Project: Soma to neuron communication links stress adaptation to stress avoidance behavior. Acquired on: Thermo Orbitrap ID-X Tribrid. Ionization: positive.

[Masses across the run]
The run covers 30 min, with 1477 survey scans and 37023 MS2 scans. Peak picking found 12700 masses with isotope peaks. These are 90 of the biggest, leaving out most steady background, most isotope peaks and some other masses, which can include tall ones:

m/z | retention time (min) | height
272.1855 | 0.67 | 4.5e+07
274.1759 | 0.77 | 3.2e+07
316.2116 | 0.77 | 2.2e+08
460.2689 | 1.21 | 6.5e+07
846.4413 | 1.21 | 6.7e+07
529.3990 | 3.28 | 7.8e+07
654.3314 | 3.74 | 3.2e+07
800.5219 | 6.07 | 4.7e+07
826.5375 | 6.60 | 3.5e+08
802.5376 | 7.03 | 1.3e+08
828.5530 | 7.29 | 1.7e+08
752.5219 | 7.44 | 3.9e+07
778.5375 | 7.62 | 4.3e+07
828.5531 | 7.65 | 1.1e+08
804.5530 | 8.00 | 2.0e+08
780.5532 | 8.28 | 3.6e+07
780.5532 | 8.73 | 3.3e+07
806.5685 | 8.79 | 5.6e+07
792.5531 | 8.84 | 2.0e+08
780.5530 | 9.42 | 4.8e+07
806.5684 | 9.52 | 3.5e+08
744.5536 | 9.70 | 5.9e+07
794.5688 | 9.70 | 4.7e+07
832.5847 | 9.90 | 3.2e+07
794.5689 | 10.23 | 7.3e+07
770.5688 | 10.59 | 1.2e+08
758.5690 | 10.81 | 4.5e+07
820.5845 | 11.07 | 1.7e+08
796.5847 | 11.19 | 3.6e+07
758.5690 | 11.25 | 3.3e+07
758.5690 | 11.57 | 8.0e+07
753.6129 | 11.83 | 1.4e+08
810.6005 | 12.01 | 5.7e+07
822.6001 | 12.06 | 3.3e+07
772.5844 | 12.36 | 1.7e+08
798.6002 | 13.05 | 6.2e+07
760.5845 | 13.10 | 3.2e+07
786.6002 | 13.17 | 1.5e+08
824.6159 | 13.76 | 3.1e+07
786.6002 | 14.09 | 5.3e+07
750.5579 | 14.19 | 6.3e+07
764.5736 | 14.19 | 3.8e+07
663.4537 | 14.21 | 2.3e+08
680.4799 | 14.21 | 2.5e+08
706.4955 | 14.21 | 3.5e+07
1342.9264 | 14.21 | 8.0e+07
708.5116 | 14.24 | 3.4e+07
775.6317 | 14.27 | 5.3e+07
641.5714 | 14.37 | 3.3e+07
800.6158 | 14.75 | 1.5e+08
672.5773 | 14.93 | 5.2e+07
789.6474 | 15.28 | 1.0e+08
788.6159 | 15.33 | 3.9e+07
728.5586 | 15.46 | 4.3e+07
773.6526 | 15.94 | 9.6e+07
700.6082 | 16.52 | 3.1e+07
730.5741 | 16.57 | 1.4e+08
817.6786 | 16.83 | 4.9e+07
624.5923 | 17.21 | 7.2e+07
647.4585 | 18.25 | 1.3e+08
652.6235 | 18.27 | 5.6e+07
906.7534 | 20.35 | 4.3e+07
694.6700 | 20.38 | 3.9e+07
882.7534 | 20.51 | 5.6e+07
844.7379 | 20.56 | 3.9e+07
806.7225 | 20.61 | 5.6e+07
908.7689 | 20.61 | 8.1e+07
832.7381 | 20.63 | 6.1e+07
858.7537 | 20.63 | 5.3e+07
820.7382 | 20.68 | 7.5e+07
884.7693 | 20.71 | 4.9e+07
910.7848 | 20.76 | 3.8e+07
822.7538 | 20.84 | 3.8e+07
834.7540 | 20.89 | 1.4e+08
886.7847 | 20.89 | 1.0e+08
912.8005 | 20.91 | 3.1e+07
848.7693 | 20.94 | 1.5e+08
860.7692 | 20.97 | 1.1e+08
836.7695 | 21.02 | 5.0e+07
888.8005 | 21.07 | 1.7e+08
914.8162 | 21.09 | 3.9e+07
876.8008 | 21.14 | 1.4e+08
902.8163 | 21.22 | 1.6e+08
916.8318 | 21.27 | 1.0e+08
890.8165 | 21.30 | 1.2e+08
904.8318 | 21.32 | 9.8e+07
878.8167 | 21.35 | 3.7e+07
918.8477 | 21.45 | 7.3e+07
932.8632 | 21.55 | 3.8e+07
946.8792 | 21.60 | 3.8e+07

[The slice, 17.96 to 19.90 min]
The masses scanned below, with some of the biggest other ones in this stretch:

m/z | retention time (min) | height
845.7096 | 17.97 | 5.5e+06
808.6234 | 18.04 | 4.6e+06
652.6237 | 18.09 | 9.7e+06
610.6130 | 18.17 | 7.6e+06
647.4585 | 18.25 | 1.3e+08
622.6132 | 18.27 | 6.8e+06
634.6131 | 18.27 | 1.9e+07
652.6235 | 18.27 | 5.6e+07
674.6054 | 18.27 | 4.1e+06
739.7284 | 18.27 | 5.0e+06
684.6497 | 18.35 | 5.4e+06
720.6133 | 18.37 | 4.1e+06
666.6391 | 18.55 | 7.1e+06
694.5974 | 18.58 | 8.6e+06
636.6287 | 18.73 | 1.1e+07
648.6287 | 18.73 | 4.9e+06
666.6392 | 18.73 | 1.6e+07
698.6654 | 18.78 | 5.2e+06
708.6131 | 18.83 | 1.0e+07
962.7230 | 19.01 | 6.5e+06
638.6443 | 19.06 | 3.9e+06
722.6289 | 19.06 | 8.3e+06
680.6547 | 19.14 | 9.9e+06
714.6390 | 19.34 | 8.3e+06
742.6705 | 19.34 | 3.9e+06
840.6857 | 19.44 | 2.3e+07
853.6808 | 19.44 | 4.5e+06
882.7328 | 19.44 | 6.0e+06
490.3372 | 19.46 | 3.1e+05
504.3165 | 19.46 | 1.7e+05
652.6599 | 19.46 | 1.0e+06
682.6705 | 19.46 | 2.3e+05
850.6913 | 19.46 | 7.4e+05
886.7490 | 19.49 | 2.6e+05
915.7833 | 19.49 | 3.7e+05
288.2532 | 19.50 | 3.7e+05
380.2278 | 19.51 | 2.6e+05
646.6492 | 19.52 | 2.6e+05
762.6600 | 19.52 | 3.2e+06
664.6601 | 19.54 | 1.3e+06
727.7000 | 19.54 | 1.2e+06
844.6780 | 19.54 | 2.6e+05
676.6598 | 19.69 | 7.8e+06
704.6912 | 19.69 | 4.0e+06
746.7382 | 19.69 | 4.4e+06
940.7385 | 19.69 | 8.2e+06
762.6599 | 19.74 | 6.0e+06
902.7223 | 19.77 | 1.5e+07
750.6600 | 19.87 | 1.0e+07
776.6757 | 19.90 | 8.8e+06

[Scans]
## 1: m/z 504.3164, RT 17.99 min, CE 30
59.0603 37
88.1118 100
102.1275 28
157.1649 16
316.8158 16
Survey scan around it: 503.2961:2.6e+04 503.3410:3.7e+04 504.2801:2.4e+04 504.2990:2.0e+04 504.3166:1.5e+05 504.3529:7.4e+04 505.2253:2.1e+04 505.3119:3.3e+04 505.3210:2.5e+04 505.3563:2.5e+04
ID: Small ions: 102.1275 C6H16N+, 88.1118 C5H14N+, 59.0603 C2H7N2+. No confident formula. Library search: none.

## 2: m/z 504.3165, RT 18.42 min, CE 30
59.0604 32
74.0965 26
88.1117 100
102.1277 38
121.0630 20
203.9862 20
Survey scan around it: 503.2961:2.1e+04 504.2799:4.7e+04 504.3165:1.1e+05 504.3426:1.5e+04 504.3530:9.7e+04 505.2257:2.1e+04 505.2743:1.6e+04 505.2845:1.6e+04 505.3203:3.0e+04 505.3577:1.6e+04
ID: Small ions: 102.1277 C6H16N+, 88.1117 C5H14N+, 74.0965 C4H12N+, 59.0604 C2H7N2+. No confident formula. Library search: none. The spectrum may be mixed.

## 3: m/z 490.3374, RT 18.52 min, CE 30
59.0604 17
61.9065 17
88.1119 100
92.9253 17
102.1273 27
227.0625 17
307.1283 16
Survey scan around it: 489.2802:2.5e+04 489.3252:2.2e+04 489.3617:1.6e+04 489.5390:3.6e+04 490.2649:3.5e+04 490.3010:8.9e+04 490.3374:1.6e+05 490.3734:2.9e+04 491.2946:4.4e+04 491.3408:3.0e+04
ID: Small ions: 102.1273 C6H16N+, 88.1119 C5H14N+, 59.0604 C2H7N2+. No confident formula. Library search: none. The spectrum may be mixed.

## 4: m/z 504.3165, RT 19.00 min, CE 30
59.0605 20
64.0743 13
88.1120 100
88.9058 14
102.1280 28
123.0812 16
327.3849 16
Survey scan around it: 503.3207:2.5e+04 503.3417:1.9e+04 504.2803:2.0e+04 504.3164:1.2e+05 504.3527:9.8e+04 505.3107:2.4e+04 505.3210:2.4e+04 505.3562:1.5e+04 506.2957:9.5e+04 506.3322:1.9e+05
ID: Small ions: 102.1280 C6H16N+, 88.1120 C5H14N+, 59.0605 C2H7N2+. No confident formula. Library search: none.

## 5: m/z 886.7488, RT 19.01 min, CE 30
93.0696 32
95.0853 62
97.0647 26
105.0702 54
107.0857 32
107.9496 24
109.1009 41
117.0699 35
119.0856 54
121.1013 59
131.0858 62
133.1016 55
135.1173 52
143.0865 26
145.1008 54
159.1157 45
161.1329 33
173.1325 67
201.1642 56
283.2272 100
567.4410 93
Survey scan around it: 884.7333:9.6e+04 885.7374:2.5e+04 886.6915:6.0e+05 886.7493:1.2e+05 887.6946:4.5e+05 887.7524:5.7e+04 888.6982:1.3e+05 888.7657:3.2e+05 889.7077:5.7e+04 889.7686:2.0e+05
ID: Small ions: 173.1325 C13H17+, 145.1008 C11H13+, 121.1013 C9H13+, 119.0856 C9H11+, 117.0699 C9H9+, 109.1009 C8H13+, 107.0857 C8H11+, 97.0647 C6H9O+, 95.0853 C7H11+, 93.0696 C7H9+. No confident formula. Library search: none. The spectrum may be mixed.

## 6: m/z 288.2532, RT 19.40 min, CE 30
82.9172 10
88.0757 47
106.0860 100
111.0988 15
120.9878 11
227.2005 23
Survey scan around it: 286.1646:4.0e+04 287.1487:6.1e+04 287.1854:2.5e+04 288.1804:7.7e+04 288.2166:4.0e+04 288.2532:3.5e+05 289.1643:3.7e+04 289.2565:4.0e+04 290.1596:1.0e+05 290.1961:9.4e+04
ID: [M+H]+ of C16H33NO3: Lauryl diethanolamide, CCCCCCCCCCCC(=O)N(CCO)CCO, or an isomer much like it. (p = 0.97). Class: Fatty Acyls.
Peaks: 88.0757: C4H10NO+ | 106.0860: C4H12NO2+ | 227.2005: C14H27O2+ (C2H7NO lost)
Ranked candidates for C16H33NO3 [M+H]+: Lauryl diethanolamide, CCCCCCCCCCCC(=O)N(CCO)CCO 16% | not listed 84%

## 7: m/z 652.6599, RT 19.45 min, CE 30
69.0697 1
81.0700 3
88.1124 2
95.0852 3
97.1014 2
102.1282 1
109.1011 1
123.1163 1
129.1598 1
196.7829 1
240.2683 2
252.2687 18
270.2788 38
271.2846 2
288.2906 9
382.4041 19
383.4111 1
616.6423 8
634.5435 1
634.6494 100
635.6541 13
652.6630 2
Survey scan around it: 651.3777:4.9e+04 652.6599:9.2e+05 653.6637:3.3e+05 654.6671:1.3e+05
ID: C42H86NO3+; most likely C42H85NO3 as [M+H]+. No structure assigned. (p = 1.00). Class: Sphingolipids.
Peaks: 252.2687: C17H34N+ | 270.2788: C17H36NO+ | 382.4041: C25H52NO+ | 634.6494: C42H84NO2+ (H2O lost) | 652.6630: precursor

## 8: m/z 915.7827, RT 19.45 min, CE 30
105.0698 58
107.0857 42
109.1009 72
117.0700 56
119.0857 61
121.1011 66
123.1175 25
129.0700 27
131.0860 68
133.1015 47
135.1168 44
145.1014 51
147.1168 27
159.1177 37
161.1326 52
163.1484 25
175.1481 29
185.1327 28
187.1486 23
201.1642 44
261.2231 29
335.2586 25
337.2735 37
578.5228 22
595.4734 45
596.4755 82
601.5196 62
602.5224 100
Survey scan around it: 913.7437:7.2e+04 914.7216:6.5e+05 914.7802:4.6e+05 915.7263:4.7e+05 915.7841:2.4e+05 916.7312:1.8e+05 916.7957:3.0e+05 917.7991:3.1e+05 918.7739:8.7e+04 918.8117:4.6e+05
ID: Ion formula probably C57H104NO7+. (p = 0.89) Class: Glycerolipids. What was isolated is the M+1 isotope of that ion. The spectrum may be mixed.

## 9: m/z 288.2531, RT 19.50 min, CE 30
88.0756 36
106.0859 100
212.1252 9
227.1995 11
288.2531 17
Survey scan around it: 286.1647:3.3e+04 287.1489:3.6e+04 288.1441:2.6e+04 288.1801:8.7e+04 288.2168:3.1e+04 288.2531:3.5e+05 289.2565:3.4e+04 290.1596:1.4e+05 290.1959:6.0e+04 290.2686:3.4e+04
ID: [M+H]+ of C16H33NO3: Lauryl diethanolamide, CCCCCCCCCCCC(=O)N(CCO)CCO, or an isomer much like it. (p = 0.99). Class: Fatty Acyls.
Peaks: 88.0756: C4H10NO+ | 106.0859: C4H12NO2+ | 227.1995: C14H27O2+ (C2H7NO lost) | 288.2531: precursor
Ranked candidates for C16H33NO3 [M+H]+: Lauryl diethanolamide, CCCCCCCCCCCC(=O)N(CCO)CCO 16% | not listed 84%

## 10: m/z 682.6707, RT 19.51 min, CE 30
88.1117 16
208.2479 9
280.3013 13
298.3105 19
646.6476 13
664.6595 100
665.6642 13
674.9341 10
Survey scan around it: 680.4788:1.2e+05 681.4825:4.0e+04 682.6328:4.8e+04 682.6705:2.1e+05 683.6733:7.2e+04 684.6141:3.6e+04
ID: Tentatively the lipid Cer 43:0;O3 (C43H87NO4, [M+H]+). (p = 0.59).
Peaks: 88.1117: C5H14N+ | 298.3105: C19H40NO+ | 646.6476: C43H84NO2+ (2 H2O lost) | 664.6595: C43H86NO3+ (H2O lost)

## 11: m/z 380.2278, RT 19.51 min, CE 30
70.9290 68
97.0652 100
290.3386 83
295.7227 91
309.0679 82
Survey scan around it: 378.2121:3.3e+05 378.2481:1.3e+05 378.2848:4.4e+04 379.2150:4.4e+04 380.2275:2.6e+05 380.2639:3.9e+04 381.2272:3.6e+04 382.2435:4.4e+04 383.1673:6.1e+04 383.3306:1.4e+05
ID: Ion formula probably C17H34NO8+. This ion alone may not settle the call. Some main peaks are unassigned, so the spectrum may be mixed.

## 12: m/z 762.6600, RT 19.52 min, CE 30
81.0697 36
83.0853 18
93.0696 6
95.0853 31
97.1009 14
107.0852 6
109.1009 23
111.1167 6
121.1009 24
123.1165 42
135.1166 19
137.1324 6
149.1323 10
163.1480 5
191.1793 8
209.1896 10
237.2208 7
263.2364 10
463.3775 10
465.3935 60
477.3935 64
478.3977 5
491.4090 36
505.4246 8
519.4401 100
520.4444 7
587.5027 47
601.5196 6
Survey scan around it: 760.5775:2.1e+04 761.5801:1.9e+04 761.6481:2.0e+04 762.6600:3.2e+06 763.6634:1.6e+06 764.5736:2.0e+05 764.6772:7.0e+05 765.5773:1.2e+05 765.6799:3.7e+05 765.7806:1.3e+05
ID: Level 3: TG 44:3 | C47H84O6 | [M+NH4]+.
Peaks: 81.0697: C6H9+ | 83.0853: C6H11+ | 93.0696: C7H9+ | 95.0853: C7H11+ | 97.1009: C7H13+ | 107.0852: C8H11+ | 109.1009: C8H13+ | 111.1167: C8H15+ | 121.1009: C9H13+ | 123.1165: C9H15+ | 135.1166: C10H15+ | 137.1324: C10H17+ | 149.1323: C11H17+ | 163.1480: C12H19+ | 191.1793: C14H23+ | 209.1896: C14H25O+ | 237.2208: C16H29O+ | 263.2364: C18H31O+ | 463.3775: C29H51O4+ | 465.3935: C29H53O4+ | 477.3935: C30H53O4+ | 491.4090: C31H55O4+ | 505.4246: C32H57O4+ | 519.4401: C33H59O4+ | 587.5027: C38H67O4+ | 601.5196: C39H69O4+

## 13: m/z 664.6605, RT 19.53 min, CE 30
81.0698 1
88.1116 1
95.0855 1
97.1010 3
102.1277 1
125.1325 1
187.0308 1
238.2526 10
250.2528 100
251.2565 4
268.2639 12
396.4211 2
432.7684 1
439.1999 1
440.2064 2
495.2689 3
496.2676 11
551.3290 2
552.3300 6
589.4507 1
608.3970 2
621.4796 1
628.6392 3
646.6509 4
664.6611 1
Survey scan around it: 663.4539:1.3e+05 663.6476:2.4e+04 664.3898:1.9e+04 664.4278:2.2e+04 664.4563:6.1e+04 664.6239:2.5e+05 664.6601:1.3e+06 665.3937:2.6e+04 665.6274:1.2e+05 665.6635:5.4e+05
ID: C43H86NO3+; most likely C43H85NO3 as [M+H]+. No structure assigned. (p = 0.99).
Peaks: 238.2526: C16H32N+ | 250.2528: C17H32N+ | 268.2639: C17H34NO+ | 664.6611: precursor

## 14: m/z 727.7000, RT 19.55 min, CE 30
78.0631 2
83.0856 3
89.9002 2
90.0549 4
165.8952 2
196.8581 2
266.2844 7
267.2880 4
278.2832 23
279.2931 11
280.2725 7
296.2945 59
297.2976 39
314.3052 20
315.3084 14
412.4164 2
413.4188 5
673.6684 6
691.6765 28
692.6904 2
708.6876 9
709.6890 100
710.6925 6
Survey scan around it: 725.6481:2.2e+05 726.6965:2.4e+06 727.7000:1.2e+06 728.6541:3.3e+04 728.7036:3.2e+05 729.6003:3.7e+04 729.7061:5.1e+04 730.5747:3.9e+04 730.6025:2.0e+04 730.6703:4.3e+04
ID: Ion formula probably C45H92NO5+. What was isolated is the M+1 isotope of that ion.

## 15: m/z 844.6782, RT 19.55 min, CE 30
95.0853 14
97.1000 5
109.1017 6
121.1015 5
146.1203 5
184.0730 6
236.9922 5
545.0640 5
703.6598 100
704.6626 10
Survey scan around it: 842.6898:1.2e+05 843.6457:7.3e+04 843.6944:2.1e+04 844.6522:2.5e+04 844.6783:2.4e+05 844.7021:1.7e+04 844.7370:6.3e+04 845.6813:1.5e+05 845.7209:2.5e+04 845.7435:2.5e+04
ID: The ion is C48H95NO8P+. (p = 1.00). Class: Glycerophospholipids.
Peaks: 95.0853: C7H11+ | 109.1017: C8H13+ | 121.1015: C9H13+ | 184.0730: C5H15NO4P+ | 703.6598: C46H87O4+

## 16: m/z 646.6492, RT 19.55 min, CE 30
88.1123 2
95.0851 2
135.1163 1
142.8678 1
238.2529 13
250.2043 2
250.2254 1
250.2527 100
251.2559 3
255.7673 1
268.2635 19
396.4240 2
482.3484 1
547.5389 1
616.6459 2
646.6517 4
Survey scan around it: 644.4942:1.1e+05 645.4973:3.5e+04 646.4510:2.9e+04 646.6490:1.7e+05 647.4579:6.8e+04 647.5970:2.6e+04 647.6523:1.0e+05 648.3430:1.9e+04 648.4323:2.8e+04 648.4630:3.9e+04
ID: Comes out with scan 13, and together they fit one molecule, C43H85NO3, as [M+H]+ there and [M+H-H2O]+ here. So this ion is probably C43H84NO2+.
Peaks: 238.2529: C16H32N+ | 250.2527: C17H32N+ | 268.2635: C17H34NO+ | 646.6517: precursor

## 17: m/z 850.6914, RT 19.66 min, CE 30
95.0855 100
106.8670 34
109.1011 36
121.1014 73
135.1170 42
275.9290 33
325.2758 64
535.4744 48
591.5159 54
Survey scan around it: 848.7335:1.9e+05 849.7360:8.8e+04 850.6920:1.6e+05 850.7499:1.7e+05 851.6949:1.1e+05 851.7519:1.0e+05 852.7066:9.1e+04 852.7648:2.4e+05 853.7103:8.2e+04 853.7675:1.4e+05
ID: The ion is C54H92NO6+. (p = 0.98) Class: Glycerolipids. A better scan would help confirm this. The spectrum may be mixed.
Peaks: 95.0855: C7H11+ | 109.1011: C8H13+ | 121.1014: C9H13+ | 135.1170: C10H15+ | 325.2758: C23H35N+• | 535.4744: C37H61NO+•

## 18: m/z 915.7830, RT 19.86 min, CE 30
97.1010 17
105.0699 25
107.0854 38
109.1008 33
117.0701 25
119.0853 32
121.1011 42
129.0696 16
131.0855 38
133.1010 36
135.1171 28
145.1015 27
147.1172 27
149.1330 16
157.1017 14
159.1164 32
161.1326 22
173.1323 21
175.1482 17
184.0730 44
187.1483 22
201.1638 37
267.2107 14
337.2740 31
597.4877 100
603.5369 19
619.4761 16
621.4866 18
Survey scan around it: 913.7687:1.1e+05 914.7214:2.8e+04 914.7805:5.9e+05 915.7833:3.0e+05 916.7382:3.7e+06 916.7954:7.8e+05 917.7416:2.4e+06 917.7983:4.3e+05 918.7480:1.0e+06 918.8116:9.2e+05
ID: Small ions: 173.1323 C13H17+, 161.1326 C12H17+, 159.1164 C12H15+, 133.1010 C10H13+, 131.0855 C10H11+, 129.0696 C10H9+, 121.1011 C9H13+, 119.0853 C9H11+, 109.1008 C8H13+, 107.0854 C8H11+, 105.0699 C8H9+, 97.1010 C7H13+. No confident formula. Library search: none.

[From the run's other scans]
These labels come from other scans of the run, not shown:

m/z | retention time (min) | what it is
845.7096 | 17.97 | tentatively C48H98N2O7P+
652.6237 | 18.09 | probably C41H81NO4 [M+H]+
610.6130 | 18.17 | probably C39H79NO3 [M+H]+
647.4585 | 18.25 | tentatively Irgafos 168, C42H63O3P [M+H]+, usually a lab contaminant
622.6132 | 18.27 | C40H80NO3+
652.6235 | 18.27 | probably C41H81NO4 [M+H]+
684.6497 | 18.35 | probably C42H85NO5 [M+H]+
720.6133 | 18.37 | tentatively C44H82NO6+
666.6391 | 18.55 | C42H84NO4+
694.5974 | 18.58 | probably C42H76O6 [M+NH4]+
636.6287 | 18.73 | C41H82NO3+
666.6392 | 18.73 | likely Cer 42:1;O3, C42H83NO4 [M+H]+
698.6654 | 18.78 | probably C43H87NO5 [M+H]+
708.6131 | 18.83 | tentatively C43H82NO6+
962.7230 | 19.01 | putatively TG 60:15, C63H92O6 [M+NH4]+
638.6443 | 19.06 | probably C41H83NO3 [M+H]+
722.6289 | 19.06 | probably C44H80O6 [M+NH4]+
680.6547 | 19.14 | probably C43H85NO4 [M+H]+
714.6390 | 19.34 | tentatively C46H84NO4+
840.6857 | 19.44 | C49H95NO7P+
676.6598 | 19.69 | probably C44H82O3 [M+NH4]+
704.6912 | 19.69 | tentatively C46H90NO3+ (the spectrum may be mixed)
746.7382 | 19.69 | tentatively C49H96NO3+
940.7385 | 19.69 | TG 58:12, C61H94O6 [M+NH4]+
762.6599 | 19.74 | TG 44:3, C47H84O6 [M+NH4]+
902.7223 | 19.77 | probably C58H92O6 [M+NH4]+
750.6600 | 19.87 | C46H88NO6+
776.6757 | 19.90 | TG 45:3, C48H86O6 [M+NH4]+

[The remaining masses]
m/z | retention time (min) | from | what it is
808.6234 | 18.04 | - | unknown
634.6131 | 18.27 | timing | probably [M+H-H2O]+ of the molecule that gives 652.6235 (C41H81NO4)
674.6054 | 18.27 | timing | probably [M+Na]+ of the molecule that gives 652.6235 (C41H81NO4)
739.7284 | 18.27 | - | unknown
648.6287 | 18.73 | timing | probably [M+H-H2O]+ of the molecule that gives 666.6392 (likely Cer 42:1;O3)
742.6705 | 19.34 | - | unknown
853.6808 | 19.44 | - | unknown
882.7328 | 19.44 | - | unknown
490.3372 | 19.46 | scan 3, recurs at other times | unknown (perhaps background, or a peak's tail)
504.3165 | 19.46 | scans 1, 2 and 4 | unknown
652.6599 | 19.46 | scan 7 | probably C42H85NO3 [M+H]+
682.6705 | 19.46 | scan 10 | tentatively Cer 43:0;O3, C43H87NO4 [M+H]+
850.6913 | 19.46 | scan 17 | probably C54H92NO6+ (the spectrum may be mixed)
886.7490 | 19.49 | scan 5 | unknown
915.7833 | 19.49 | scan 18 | unknown
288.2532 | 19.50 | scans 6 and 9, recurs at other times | Lauryl diethanolamide or an isomer, C16H33NO3 [M+H]+, usually a lab contaminant (perhaps background, or a peak's tail)
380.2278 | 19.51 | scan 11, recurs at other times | tentatively C17H34NO8+ (the spectrum may be mixed) (perhaps background, or a peak's tail)
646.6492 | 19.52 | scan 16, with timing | probably [M+H-H2O]+ of the molecule that gives 664.6601 (C43H85NO3)
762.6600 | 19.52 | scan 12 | TG 44:3, C47H84O6 [M+NH4]+
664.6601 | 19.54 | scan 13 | probably C43H85NO3 [M+H]+
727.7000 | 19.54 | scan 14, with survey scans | probably an isotope peak of 726.6965
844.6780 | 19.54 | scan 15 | C48H95NO8P+

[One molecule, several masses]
- At 18.27 min, 3 masses probably come from one molecule, C41H81NO4: 652.6235 [M+H]+, 674.6054 [M+Na]+ and 634.6131 [M+H-H2O]+.
- At 18.73 min, 2 masses probably come from one molecule, likely Cer 42:1;O3 (C42H83NO4): 666.6392 [M+H]+ and 648.6287 [M+H-H2O]+.
- At 19.54 min, 2 masses probably come from one molecule, C43H85NO3: 664.6601 [M+H]+ and 646.6492 [M+H-H2O]+.